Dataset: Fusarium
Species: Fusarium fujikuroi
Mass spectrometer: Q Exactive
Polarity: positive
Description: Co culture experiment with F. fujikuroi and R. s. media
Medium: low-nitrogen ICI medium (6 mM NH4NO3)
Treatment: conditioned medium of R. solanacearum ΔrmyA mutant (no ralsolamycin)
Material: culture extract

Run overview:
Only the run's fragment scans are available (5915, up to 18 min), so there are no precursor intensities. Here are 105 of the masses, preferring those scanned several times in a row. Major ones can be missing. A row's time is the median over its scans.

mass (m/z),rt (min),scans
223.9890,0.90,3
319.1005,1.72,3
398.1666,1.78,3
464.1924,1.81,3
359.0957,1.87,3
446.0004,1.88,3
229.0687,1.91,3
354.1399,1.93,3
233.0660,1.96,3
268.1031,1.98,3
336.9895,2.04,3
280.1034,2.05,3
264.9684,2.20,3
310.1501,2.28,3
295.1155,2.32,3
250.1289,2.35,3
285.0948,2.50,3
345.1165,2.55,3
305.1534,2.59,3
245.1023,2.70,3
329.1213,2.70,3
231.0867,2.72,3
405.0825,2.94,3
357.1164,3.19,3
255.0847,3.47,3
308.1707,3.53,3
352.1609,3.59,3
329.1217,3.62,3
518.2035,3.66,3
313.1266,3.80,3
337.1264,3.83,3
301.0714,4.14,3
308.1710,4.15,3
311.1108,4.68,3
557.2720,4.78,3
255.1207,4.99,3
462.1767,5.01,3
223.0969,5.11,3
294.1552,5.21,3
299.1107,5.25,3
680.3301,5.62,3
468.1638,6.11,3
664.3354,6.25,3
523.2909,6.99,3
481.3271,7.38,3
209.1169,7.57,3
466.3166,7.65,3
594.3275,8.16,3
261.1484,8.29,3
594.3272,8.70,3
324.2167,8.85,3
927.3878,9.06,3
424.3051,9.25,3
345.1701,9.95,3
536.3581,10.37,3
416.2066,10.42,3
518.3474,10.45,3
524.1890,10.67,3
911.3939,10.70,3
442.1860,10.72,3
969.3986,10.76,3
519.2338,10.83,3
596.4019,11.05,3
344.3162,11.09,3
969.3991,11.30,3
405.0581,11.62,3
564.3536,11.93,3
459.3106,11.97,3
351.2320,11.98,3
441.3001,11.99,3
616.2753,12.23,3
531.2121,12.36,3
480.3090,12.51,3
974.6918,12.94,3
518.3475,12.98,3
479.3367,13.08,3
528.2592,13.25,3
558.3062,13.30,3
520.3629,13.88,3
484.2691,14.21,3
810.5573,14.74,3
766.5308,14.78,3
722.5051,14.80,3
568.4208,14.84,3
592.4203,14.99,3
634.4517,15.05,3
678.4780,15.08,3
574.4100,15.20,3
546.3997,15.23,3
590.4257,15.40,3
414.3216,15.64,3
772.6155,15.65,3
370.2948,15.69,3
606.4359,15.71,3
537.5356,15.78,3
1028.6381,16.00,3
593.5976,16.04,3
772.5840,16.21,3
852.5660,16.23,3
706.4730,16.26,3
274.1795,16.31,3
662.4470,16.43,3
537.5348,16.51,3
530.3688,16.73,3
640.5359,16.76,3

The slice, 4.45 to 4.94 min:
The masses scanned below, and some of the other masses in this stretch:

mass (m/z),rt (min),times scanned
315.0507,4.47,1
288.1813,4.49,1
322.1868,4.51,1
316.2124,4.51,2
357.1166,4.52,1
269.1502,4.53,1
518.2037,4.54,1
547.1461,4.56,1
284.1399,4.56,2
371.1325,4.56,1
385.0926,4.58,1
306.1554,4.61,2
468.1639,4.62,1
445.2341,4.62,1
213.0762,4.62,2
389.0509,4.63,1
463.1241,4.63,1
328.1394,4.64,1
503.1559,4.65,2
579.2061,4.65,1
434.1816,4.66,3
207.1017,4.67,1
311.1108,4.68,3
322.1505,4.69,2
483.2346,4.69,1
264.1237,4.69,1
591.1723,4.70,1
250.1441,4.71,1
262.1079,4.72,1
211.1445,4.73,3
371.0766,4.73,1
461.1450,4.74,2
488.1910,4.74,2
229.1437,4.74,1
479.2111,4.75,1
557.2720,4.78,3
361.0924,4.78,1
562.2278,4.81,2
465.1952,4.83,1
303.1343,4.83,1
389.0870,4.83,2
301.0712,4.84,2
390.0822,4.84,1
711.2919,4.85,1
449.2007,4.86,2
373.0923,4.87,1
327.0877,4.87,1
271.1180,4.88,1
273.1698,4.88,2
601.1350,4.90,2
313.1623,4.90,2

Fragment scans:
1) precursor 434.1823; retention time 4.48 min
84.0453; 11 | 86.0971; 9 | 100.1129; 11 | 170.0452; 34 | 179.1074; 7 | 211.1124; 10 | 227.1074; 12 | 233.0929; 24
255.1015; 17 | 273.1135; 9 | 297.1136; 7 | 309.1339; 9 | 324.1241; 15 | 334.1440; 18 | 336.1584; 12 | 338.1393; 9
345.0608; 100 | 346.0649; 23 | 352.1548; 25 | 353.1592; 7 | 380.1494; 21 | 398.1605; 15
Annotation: Low-mass fragments fit 100.1129 C6H14N+, 86.0971 C5H12N+, 84.0453 C4H6NO+. Formula: undetermined. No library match.

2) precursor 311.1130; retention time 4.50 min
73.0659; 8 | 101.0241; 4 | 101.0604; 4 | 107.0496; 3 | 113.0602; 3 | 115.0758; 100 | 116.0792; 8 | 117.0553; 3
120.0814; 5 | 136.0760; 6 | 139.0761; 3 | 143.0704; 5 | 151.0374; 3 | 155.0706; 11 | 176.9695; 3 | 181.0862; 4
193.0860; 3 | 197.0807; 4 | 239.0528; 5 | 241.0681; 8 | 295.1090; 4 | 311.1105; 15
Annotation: Low-mass fragments fit 155.0706 C8H11O3+, 136.0760 C8H10NO+, 115.0758 C6H11O2+. Tentative formulas, best first: C15H19O7+, score 0.28. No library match.

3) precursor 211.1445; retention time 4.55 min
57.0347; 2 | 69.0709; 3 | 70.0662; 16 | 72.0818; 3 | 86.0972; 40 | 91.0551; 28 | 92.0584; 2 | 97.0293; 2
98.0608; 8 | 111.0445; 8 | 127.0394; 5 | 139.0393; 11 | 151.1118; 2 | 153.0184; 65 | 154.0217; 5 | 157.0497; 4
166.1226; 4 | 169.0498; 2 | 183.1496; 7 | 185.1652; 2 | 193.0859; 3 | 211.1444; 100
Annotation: Ion C11H19N2O2+, likely [M+H]+ of C11H18N2O2; structure open. Estimated probability 0.91.
Fragment ions: 69.0709 C5H9+ loss of C6H10N2O2; 70.0662 C4H8N+ loss of C7H11NO2; 72.0818 C4H10N+ loss of C7H9NO2; 86.0972 C5H12N+ loss of C6H7NO2; 91.0551 C7H7+ loss of C4H12N2O2; 98.0608 C5H8NO+ loss of C6H11NO; 111.0445 C6H7O2+ loss of C5H12N2; 166.1226 C10H16NO+ loss of CH3NO; 183.1496 C10H19N2O+ loss of CO; 211.1444 C11H19N2O2+ (precursor)

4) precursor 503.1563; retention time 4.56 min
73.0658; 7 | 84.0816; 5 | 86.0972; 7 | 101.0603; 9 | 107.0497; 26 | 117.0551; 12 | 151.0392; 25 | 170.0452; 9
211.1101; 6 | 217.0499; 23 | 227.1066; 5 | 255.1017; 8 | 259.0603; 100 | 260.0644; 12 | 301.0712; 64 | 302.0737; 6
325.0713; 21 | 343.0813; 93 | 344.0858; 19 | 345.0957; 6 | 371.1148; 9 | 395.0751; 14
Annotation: Low-mass fragments fit 117.0551 C5H9O3+, 107.0497 C7H7O+, 101.0603 C5H9O2+, 86.0972 C5H12N+, 84.0816 C5H10N+. Formula: undetermined. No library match.

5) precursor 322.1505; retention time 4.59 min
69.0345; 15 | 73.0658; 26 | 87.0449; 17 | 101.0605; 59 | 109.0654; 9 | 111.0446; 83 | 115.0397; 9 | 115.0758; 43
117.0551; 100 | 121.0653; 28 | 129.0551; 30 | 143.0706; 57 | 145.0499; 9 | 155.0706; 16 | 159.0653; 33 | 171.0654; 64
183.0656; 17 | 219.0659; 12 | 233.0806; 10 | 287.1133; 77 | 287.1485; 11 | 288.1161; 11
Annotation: Low-mass fragments fit 155.0706 C8H11O3+, 143.0706 C7H11O3+, 129.0551 C6H9O3+, 121.0653 C8H9O+, 117.0551 C5H9O3+, 115.0758 C6H11O2+, 115.0397 C5H7O3+, 111.0446 C6H7O2+, 109.0654 C7H9O+, 101.0605 C5H9O2+, 87.0449 C4H7O2+. Tentative formulas, best first: C14H28NO3S2+, score 0.10. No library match.

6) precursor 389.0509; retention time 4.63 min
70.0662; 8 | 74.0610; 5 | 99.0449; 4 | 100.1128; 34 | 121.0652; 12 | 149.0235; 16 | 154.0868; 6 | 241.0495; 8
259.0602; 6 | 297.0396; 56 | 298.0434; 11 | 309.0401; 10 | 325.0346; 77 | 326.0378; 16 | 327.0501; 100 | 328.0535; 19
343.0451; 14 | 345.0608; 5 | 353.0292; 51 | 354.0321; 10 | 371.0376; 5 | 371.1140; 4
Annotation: Ion C18H13O10+, likely [M+H]+ of C18H12O10; structure open. Estimated probability 0.92.
Fragment ions: 149.0235 C8H5O3+; 241.0495 C14H9O4+ loss of C4H4O6; 259.0602 C14H11O5+ loss of C4H2O5; 297.0396 C16H9O6+ loss of C2H4O4; 309.0401 C17H9O6+ loss of CH4O4; 325.0346 C17H9O7+ loss of CH2O2 + H2O; 327.0501 C17H11O7+ loss of CH2O3; 343.0451 C17H11O8+ loss of CH2O2; 345.0608 C17H13O8+ loss of CO2

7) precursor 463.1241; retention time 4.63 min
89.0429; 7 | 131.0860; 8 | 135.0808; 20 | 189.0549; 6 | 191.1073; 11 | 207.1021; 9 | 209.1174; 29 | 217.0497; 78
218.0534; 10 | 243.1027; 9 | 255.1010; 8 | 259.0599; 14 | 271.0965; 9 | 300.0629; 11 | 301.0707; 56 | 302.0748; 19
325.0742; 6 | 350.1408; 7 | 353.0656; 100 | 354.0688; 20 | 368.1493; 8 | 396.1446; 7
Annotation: Composition C22H23O11+; not identified further. Estimated probability 0.90.
Fragment ions: 131.0860 C10H11+; 135.0808 C9H11O+; 189.0549 C11H9O3+; 191.1073 C12H15O2+; 207.1021 C12H15O3+; 209.1174 C12H17O3+; 217.0497 C12H9O4+; 243.1027 C15H15O3+; 259.0599 C14H11O5+; 271.0965 C16H15O4+ loss of C6H8O7; 300.0629 C16H12O6+•; 301.0707 C16H13O6+ loss of C6H10O5; 353.0656 C19H13O7+

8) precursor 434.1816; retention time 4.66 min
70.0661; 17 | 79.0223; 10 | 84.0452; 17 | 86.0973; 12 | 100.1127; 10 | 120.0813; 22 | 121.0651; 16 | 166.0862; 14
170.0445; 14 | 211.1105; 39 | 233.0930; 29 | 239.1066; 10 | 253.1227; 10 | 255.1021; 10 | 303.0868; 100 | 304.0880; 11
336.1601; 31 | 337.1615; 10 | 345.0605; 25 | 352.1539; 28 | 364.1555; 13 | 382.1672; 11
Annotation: Low-mass fragments fit 121.0651 C8H9O+, 120.0813 C8H10N+, 100.1127 C6H14N+, 86.0973 C5H12N+, 84.0452 C4H6NO+. Often a marker: 120.0813 (phenylalanine immonium), 84.0452 (glutamate or glutamine fragment); isomers are possible. Formula: undetermined. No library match.

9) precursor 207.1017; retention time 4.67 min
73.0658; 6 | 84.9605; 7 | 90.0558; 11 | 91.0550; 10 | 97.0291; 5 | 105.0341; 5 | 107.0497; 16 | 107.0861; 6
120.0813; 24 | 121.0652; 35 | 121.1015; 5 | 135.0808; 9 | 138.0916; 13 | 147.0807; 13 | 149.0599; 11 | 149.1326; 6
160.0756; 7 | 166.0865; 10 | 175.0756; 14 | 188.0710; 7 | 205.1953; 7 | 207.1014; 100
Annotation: Mass differences fit CH4O to 175.0756, C2H4O2 to 147.0807, C3H2O3 to 121.1015. Low-mass fragments fit 138.0916 C8H12NO+, 135.0808 C9H11O+, 121.1015 C9H13+, 121.0652 C8H9O+, 107.0861 C8H11+, 107.0497 C7H7O+, 97.0291 C5H5O2+, 91.0550 C7H7+. Often a marker: 91.0550 (benzyl or tropylium); isomers are possible. Formula: undetermined. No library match.

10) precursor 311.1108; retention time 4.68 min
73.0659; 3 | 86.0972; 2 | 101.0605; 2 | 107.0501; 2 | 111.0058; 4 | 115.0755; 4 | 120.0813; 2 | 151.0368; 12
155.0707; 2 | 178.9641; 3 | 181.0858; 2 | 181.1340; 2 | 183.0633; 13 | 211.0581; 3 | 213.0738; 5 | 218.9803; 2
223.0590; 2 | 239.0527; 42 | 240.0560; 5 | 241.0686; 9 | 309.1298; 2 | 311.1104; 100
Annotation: Low-mass fragments fit 155.0707 C8H11O3+, 115.0755 C6H11O2+, 101.0605 C5H9O2+. Formula: undetermined. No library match.

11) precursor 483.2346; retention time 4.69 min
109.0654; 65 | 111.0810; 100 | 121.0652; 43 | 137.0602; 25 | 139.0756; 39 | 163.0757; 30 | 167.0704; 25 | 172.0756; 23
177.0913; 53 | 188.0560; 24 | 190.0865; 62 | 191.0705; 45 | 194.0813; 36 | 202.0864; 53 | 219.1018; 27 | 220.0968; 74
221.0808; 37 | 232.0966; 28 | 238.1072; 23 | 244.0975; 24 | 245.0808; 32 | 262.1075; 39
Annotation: Low-mass fragments fit 121.0652 C8H9O+, 111.0810 C7H11O+, 109.0654 C7H9O+. Formula: undetermined. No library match.

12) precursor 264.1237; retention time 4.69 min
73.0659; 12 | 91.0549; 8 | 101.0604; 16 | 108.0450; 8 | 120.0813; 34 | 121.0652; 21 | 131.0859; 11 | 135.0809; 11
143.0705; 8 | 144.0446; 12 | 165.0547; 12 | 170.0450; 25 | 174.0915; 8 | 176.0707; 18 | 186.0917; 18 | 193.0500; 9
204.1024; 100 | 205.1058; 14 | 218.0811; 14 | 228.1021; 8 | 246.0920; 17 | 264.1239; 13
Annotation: Tentative composition C14H18NO4+. Estimated probability 0.59.
Fragment ions: 73.0659 C4H9O+ loss of C10H9NO3; 91.0549 C7H7+ loss of C7H11NO4; 101.0604 C5H9O2+ loss of C9H9NO2; 108.0450 C6H6NO+ loss of C8H12O3; 120.0813 C8H10N+ loss of C6H8O4; 121.0652 C8H9O+ loss of C6H9NO3; 131.0859 C10H11+ loss of C4H7NO4; 135.0809 C9H11O+ loss of C5H7NO3; 143.0705 C7H11O3+ loss of C7H7NO; 144.0446 C9H6NO+ loss of C5H12O3; 165.0547 C9H9O3+ loss of C5H9NO; 170.0450 C7H8NO4+ loss of C7H10; 174.0915 C11H12NO+ loss of C3H6O3; 176.0707 C10H10NO2+ loss of C4H8O2; 186.0917 C12H12NO+ loss of C2H6O3; 193.0500 C10H9O4+ loss of C4H9N; 204.1024 C12H14NO2+ loss of C2H4O2; 218.0811 C12H12NO3+ loss of C2H6O; 228.1021 C14H14NO2+ loss of 2 H2O; 264.1239 C14H18NO4+ (precursor)

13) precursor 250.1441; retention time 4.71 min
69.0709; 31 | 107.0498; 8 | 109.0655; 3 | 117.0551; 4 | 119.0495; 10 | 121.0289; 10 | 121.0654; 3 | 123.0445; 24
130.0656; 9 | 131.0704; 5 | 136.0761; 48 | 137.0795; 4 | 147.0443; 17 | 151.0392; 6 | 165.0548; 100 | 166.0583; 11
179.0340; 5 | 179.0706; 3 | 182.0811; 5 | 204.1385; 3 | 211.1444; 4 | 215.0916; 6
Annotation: Composition C14H20NO3+; not identified further. Estimated probability 1.00.
Fragment ions: 69.0709 C5H9+ loss of C9H11NO3; 107.0498 C7H7O+ loss of C7H13NO2; 117.0551 C5H9O3+ loss of C9H11N; 119.0495 C8H7O+ loss of C6H13NO2; 121.0289 C7H5O2+ loss of C7H15NO; 123.0445 C7H7O2+ loss of C7H13NO; 130.0656 C9H8N+ loss of C5H12O3; 131.0704 C6H11O3+ loss of C8H9N; 136.0761 C8H10NO+ loss of C6H10O2; 147.0443 C9H7O2+ loss of C5H13NO; 151.0392 C8H7O3+ loss of C6H13N; 165.0548 C9H9O3+ loss of C5H11N; 182.0811 C9H12NO3+ loss of C5H8

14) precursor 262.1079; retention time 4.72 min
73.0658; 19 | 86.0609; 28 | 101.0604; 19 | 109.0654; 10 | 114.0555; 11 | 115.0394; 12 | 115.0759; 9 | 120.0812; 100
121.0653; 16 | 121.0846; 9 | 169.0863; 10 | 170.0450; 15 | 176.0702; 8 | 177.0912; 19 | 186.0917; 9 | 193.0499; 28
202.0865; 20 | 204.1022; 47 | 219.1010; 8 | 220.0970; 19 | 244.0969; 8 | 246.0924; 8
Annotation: Tentative composition C14H16NO4+. Estimated probability 0.65.
Fragment ions: 73.0658 C4H9O+ loss of C10H7NO3; 86.0609 C4H8NO+ loss of C10H8O3; 101.0604 C5H9O2+ loss of C9H7NO2; 109.0654 C7H9O+ loss of C7H7NO3; 114.0555 C5H8NO2+ loss of C9H8O2; 115.0394 C5H7O3+ loss of C9H9NO; 115.0759 C6H11O2+ loss of C8H5NO2; 120.0812 C8H10N+ loss of C6H6O4; 121.0653 C8H9O+ loss of C6H7NO3; 169.0863 C9H13O3+ loss of C5H3NO; 170.0450 C7H8NO4+ loss of C7H8; 177.0912 C11H13O2+ loss of C3H3NO2; 186.0917 C12H12NO+ loss of C2H4O3; 193.0499 C10H9O4+ loss of C4H7N; 202.0865 C12H12NO2+ loss of C2H4O2; 204.1022 C12H14NO2+ loss of C2H2O2; 220.0970 C12H14NO3+ loss of C2H2O; 244.0969 C14H14NO3+ loss of H2O

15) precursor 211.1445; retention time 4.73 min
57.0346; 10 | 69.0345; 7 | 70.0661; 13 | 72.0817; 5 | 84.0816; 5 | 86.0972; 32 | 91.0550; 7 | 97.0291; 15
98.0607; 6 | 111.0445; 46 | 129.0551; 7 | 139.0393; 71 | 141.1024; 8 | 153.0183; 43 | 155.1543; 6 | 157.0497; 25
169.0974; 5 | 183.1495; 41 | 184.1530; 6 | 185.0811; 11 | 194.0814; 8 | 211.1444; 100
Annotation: Ion C11H19N2O2+, likely [M+H]+ of C11H18N2O2; structure open. Estimated probability 0.86.
Fragment ions: 57.0346 C3H5O+ loss of C8H14N2O; 69.0345 C4H5O+ loss of C7H14N2O; 70.0661 C4H8N+ loss of C7H11NO2; 72.0817 C4H10N+ loss of C7H9NO2; 84.0816 C5H10N+ loss of C6H9NO2; 86.0972 C5H12N+ loss of C6H7NO2; 91.0550 C7H7+ loss of C4H12N2O2; 97.0291 C5H5O2+ loss of C6H14N2; 98.0607 C5H8NO+ loss of C6H11NO; 111.0445 C6H7O2+ loss of C5H12N2; 141.1024 C7H13N2O+ loss of C4H6O; 155.1543 C9H19N2+ loss of C2O2; 169.0974 C8H13N2O2+ loss of C3H6; 183.1495 C10H19N2O+ loss of CO; 211.1444 C11H19N2O2+ (precursor)

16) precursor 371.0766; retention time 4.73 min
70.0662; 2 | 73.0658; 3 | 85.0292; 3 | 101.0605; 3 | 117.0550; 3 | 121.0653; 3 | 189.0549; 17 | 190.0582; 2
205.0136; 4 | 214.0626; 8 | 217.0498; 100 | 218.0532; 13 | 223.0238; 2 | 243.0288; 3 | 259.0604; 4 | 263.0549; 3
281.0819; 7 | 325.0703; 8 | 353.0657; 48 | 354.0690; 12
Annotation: Formula only (level 4): ion C19H15O8+; adduct uncertain.
Fragment ions: 189.0549 C11H9O3+ loss of C8H6O5; 217.0498 C12H9O4+ loss of C7H6O4; 281.0819 C17H13O4+ loss of C2H2O4; 353.0657 C19H13O7+ loss of H2O

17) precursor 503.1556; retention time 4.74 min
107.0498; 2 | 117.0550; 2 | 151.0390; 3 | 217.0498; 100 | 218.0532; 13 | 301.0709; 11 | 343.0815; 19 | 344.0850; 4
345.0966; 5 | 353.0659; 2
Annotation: Tentative formulas, best first: C26H23N4O7+, score 0.08. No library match.

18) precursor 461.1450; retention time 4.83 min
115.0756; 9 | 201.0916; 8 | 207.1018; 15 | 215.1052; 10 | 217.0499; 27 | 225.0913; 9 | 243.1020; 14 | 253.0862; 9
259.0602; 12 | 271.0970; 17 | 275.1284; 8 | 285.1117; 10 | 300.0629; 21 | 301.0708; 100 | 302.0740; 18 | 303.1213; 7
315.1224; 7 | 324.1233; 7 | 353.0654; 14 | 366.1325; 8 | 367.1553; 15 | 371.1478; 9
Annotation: Low-mass fragments fit 115.0756 C6H11O2+. Tentative formulas, best first: C24H21N4O6+, score 0.26. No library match.

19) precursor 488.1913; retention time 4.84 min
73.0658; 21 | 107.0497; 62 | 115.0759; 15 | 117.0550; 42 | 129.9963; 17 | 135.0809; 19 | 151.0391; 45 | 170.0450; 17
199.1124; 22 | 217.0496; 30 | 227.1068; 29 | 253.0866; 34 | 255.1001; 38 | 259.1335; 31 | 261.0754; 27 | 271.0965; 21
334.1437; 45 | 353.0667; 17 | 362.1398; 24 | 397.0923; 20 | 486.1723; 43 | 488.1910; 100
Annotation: Low-mass fragments fit 135.0809 C9H11O+, 117.0550 C5H9O3+, 115.0759 C6H11O2+, 107.0497 C7H7O+. Formula: undetermined. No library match.

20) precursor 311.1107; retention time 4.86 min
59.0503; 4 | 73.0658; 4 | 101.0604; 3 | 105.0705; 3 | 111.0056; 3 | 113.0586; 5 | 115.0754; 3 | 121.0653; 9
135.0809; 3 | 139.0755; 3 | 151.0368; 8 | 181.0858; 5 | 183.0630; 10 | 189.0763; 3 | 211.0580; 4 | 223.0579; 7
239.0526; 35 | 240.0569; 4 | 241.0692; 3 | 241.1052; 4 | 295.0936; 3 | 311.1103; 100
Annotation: Tentative composition C13H20NaO7+. The call may need more than this one scan. Estimated probability 0.64.
Fragment ions: 59.0503 C3H7O+; 73.0658 C4H9O+; 101.0604 C5H9O2+; 105.0705 C8H9+; 111.0056 C3H4NaO3+; 113.0586 C4H10NaO2+ loss of C9H10O5; 115.0754 C6H11O2+ loss of C7H9NaO5; 121.0653 C8H9O+ loss of C5H11NaO6; 135.0809 C9H11O+ loss of C4H9NaO6; 139.0755 C8H11O2+ loss of C5H9NaO5; 151.0368 C6H8NaO3+ loss of C7H12O4; 181.0858 C10H13O3+ loss of C3H7NaO4; 183.0630 C7H12NaO4+ loss of C6H8O3; 189.0763 C8H13O5+ loss of C5H7NaO2; 211.0580 C8H12NaO5+ loss of C5H8O2; 223.0579 C9H12NaO5+ loss of C4H8O2; 239.0526 C9H12NaO6+ loss of C4H8O; 241.0692 C9H14NaO6+ loss of C4H6O; 241.1052 C10H18NaO5+ loss of C3H2O2; 311.1103 C13H20NaO7+ (precursor)

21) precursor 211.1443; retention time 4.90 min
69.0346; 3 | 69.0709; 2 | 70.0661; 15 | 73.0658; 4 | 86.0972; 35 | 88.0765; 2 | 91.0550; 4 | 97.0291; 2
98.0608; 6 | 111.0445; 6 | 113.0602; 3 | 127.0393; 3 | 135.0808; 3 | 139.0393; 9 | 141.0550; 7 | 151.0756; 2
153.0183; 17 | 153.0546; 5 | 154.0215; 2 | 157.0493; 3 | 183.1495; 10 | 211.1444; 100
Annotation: Composition C11H19N2O2+; not identified further. Estimated probability 0.96. Likely class: Carboxylic acids and derivatives.
Fragment ions: 69.0346 C4H5O+ loss of C7H14N2O; 69.0709 C5H9+ loss of C6H10N2O2; 70.0661 C4H8N+ loss of C7H11NO2; 73.0658 C4H9O+ loss of C7H10N2O; 86.0972 C5H12N+ loss of C6H7NO2; 88.0765 C4H10NO+ loss of C7H9NO; 91.0550 C7H7+ loss of C4H12N2O2; 97.0291 C5H5O2+ loss of C6H14N2; 98.0608 C5H8NO+ loss of C6H11NO; 111.0445 C6H7O2+ loss of C5H12N2; 113.0602 C6H9O2+ loss of C5H10N2; 135.0808 C9H11O+ loss of C2H8N2O; 151.0756 C9H11O2+ loss of C2H8N2; 183.1495 C10H19N2O+ loss of CO; 211.1444 C11H19N2O2+ (precursor)

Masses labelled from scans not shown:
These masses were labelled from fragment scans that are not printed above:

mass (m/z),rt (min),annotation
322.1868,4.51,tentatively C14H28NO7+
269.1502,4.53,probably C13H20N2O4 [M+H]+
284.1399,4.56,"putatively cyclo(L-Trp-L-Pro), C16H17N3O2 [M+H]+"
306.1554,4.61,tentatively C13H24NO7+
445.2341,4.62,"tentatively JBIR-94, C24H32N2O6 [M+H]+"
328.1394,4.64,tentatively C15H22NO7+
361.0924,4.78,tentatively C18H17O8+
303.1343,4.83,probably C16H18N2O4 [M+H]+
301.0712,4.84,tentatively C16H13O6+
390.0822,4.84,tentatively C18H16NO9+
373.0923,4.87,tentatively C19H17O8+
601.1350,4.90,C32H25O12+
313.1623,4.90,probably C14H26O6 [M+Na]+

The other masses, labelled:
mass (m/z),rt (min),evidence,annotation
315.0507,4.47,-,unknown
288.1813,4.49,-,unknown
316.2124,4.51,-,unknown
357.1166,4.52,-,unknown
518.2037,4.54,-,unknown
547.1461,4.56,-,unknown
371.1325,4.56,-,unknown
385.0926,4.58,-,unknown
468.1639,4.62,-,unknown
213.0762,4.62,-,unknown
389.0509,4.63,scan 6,probably C18H12O10 [M+H]+
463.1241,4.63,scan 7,C22H23O11+
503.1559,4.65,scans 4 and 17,unknown
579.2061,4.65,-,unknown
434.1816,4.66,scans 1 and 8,unknown
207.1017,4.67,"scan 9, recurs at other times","unknown (perhaps background, or a peak's tail)"
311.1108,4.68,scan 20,tentatively C13H20NaO7+
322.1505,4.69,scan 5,unknown
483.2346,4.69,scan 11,unknown
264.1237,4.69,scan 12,tentatively C14H18NO4+
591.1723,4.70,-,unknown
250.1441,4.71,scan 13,C14H20NO3+
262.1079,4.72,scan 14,tentatively C14H16NO4+
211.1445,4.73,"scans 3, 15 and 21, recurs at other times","probably C11H18N2O2 [M+H]+ (perhaps background, or a peak's tail)"
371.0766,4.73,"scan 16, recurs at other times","C19H15O8+ (perhaps background, or a peak's tail)"
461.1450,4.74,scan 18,unknown
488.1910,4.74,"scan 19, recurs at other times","unknown (perhaps background, or a peak's tail)"
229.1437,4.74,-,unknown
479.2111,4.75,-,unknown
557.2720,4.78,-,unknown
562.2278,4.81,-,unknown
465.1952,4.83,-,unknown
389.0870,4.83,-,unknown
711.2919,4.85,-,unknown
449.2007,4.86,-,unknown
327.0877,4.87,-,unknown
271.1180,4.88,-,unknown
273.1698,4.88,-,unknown